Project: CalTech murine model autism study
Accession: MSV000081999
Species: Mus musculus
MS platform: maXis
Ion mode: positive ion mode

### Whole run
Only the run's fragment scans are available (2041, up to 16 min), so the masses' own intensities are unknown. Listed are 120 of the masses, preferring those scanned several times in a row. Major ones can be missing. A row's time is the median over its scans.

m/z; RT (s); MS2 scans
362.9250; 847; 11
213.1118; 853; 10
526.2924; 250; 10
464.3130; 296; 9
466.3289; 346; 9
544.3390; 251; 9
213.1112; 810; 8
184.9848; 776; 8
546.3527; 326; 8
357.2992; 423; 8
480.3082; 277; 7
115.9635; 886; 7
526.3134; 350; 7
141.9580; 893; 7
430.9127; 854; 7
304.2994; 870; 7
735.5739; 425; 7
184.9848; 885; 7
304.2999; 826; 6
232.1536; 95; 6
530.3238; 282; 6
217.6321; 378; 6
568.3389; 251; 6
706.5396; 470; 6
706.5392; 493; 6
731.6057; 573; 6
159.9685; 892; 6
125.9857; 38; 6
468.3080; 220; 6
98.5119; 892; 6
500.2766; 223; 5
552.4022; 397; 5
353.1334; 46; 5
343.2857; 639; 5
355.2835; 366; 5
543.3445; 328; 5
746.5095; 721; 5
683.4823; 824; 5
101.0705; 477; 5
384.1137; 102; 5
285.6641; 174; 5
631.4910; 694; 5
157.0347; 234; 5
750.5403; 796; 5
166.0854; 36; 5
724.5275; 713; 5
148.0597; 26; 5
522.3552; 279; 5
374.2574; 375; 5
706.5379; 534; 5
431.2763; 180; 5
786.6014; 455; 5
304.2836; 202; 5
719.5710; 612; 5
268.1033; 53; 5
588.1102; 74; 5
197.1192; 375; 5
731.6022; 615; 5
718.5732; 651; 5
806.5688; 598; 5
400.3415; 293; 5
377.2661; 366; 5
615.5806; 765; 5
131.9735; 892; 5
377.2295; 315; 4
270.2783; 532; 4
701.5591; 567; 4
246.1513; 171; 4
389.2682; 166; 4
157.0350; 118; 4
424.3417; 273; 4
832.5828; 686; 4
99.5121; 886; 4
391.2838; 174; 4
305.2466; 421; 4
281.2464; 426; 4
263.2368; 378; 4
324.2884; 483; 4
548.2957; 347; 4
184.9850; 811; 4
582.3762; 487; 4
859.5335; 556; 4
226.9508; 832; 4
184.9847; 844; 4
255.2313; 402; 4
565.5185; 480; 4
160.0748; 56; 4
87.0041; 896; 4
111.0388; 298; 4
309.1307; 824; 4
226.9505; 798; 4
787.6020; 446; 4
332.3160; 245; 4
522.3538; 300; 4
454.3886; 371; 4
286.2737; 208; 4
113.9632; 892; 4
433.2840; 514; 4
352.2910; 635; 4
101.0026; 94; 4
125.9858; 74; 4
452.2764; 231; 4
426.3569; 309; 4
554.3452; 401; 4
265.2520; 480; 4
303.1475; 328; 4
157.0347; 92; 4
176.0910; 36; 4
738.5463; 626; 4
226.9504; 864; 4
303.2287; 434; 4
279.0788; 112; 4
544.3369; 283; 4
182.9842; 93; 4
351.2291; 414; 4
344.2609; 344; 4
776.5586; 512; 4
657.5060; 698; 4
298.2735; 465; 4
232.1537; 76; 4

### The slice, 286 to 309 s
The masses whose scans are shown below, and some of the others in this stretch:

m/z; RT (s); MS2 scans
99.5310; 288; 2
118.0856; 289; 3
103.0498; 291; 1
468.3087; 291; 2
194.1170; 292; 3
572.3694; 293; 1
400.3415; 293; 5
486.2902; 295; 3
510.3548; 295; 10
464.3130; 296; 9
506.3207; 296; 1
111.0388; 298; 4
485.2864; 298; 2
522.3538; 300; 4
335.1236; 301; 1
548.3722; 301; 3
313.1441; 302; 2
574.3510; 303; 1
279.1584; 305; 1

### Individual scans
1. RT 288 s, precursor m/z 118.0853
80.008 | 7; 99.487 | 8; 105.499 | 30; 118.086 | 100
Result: Tentative composition C5H12NO2+. This scan alone may not settle the call.

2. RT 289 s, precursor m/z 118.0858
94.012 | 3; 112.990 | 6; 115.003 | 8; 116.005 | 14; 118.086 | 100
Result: Tentative composition C5H12NO2+.

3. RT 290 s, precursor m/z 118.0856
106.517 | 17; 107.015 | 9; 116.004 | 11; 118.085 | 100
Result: Tentative composition C5H12NO2+. This scan alone may not settle the call.

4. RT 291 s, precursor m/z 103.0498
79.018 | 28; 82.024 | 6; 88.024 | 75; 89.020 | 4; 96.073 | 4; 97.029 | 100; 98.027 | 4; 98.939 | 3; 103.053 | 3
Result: Tentative composition C3H7N2O2+. This scan alone may not settle the call. Much of the strong signal is not assigned to this ion.

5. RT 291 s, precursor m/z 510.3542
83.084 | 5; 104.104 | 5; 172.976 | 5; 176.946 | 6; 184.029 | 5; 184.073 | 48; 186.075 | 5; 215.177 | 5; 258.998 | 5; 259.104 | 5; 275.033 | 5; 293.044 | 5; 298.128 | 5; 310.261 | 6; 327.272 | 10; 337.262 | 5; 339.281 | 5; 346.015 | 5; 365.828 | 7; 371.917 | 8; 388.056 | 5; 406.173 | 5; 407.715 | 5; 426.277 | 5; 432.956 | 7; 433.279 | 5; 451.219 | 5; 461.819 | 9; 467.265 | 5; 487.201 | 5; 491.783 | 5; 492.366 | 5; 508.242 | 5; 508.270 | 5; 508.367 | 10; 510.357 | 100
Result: Tentative composition C25H53NO7P+.

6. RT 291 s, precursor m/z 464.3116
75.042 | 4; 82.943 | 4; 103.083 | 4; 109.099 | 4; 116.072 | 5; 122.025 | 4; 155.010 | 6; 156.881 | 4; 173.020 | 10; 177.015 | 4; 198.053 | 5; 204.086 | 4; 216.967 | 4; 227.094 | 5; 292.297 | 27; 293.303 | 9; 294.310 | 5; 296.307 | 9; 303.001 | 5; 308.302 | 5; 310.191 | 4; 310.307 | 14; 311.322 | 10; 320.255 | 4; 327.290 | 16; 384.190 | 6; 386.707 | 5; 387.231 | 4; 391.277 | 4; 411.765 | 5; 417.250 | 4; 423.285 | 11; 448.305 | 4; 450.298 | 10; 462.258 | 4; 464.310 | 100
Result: Ion formula C23H47NO6P+; adduct and structure open. This scan alone may not settle the call.

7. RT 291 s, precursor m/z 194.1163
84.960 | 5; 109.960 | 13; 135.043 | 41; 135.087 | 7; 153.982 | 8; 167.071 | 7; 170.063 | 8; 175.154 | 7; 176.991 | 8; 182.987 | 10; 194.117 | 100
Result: Ion formula C11H16NO2+; adduct and structure open. This scan alone may not settle the call.

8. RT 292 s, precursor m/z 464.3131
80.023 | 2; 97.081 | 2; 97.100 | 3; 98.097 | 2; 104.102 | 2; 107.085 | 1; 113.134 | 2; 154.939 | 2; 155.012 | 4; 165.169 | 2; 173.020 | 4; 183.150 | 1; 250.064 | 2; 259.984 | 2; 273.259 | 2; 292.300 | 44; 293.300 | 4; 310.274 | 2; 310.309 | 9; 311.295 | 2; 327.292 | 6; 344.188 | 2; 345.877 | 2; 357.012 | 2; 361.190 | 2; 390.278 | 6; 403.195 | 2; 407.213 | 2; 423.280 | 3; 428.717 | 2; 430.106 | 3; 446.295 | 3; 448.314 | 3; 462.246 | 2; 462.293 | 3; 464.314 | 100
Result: A weak lead: LPE O-18:2, C23H46NO6P, [M+H]+.
Peak formulas, by exact mass: 464.314 C23H47NO6P+ (precursor); 390.278 C20H41NO4P+ (C3H6O2 lost); 311.295 C20H39O2+; 310.309 C20H40NO+; 292.300 C20H38N+; 173.020 C3H10O6P+; 98.097 C6H12N+; 97.100 C7H13+

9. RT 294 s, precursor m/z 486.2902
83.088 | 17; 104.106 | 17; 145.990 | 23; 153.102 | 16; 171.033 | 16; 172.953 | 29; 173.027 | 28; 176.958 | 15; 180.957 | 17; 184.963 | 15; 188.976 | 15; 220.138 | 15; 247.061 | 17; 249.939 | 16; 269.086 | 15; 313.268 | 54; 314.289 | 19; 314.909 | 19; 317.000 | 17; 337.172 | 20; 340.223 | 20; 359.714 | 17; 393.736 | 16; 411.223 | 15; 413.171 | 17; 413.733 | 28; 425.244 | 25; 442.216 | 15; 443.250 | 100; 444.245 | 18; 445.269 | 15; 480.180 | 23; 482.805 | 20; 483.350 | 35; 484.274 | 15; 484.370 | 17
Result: Mass differences fit C3H6 to 444.245. Fragments with one fitting formula: 104.106 C5H14NO+. Often a marker: 104.106 (choline); isomers are possible. Formula: undetermined. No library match.

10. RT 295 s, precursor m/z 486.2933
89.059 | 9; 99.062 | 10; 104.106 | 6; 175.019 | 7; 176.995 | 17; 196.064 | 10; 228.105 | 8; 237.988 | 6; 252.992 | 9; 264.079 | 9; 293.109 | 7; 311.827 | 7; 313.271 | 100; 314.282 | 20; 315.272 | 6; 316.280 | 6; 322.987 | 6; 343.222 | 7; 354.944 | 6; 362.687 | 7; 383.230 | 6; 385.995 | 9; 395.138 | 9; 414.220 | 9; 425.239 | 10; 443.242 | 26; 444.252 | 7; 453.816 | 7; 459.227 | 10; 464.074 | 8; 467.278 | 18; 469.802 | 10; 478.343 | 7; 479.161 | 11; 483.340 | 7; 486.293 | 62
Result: Fragments with one fitting formula: 104.106 C5H14NO+, 89.059 C4H9O2+. Formula: undetermined. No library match.

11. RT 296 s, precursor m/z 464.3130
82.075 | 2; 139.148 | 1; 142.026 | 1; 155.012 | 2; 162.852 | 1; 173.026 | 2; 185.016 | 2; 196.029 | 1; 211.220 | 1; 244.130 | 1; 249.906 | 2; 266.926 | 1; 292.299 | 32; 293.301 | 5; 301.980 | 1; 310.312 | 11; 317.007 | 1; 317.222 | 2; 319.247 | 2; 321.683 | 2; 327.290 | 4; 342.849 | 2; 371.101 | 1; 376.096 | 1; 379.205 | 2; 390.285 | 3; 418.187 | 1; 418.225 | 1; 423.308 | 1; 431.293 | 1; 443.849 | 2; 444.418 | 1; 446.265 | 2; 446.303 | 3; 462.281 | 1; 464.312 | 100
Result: A weak lead: LPE O-18:2, C23H46NO6P, [M+H]+.
Peak formulas, by exact mass: 464.312 C23H47NO6P+ (precursor); 446.303 C23H45NO5P+ (H2O lost); 327.290 C20H39O3+; 317.222 C17H34O3P+; 310.312 C20H40NO+; 292.299 C20H38N+; 244.130 C8H23NO5P+; 139.148 C10H19+

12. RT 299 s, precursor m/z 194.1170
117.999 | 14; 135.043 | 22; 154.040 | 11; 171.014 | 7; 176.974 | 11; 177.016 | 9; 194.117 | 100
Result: Tentative composition C11H16NO2+.

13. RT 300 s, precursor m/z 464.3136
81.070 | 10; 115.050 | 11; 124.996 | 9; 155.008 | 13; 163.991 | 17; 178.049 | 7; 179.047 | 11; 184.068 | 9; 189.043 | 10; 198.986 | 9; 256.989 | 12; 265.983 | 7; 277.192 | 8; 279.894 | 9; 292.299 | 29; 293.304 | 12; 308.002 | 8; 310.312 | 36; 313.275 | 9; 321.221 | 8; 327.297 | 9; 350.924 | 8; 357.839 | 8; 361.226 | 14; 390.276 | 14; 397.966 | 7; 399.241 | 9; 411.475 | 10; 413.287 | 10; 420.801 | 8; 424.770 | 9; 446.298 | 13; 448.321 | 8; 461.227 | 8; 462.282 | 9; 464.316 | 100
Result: Ion formula C23H47NO6P+; adduct and structure open. This scan alone may not settle the call.

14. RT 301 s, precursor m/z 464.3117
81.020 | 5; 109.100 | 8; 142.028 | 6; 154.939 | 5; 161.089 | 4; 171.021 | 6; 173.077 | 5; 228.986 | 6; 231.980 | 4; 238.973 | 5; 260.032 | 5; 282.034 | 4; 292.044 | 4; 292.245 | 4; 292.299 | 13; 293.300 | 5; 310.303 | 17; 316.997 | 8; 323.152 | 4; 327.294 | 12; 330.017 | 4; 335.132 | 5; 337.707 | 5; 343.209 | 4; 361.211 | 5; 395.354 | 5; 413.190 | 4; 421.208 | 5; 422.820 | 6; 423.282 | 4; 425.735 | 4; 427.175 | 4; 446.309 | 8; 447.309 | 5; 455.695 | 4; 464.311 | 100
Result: Ion formula C23H47NO6P+; adduct and structure open. This scan alone may not settle the call.

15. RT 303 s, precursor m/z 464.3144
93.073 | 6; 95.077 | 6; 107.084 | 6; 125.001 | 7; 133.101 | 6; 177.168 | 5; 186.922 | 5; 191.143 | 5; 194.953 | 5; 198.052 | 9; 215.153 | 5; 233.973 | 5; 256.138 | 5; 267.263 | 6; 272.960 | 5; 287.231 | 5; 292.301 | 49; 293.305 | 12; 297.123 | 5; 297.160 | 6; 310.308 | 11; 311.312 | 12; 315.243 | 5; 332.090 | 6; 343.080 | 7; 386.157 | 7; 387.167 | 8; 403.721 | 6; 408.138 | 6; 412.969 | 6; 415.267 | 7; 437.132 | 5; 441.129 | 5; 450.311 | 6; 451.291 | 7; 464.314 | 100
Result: Ion formula C23H47NO6P+; adduct and structure open. This scan alone may not settle the call.

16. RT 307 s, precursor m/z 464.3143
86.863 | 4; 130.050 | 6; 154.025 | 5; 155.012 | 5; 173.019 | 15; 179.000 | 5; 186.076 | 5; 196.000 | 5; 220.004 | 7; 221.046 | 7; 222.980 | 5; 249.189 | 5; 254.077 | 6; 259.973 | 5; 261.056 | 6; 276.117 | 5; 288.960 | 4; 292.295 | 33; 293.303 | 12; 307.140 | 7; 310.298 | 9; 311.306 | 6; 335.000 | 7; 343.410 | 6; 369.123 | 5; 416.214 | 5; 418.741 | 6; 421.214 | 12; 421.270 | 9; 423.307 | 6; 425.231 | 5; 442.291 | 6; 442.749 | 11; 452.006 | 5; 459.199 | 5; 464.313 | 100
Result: Ion formula C23H47NO6P+; adduct and structure open. This scan alone may not settle the call.

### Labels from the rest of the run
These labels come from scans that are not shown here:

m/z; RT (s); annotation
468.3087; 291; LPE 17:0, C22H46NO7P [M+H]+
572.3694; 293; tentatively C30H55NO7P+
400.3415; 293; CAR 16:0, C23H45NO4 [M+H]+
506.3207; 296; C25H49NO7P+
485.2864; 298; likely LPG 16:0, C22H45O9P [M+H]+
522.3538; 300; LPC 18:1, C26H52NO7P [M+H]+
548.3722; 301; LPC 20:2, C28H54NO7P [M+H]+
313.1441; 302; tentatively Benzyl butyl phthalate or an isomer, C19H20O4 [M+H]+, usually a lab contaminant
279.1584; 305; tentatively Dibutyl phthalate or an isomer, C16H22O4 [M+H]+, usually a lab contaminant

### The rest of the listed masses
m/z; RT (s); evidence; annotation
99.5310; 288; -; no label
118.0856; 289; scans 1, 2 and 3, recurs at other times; tentatively C5H12NO2+ (perhaps background, or a peak's tail)
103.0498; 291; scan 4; tentatively C3H7N2O2+ (the spectrum may be mixed)
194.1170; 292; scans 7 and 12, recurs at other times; probably C11H16NO2+ (perhaps background, or a peak's tail)
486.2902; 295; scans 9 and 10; no label
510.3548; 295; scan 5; tentatively C25H53NO7P+
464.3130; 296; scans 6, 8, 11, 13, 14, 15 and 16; tentatively LPE O-18:2, C23H46NO6P [M+H]+
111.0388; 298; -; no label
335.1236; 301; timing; probably [M+Na]+ of the molecule that gives 313.1441 (tentatively Benzyl butyl phthalate or an isomer), usually a lab contaminant
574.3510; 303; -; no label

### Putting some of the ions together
- At 302 s, 2 masses probably come from one molecule, tentatively Benzyl butyl phthalate or an isomer (C19H20O4), usually a lab contaminant: 313.1441 [M+H]+ and 335.1236 [M+Na]+.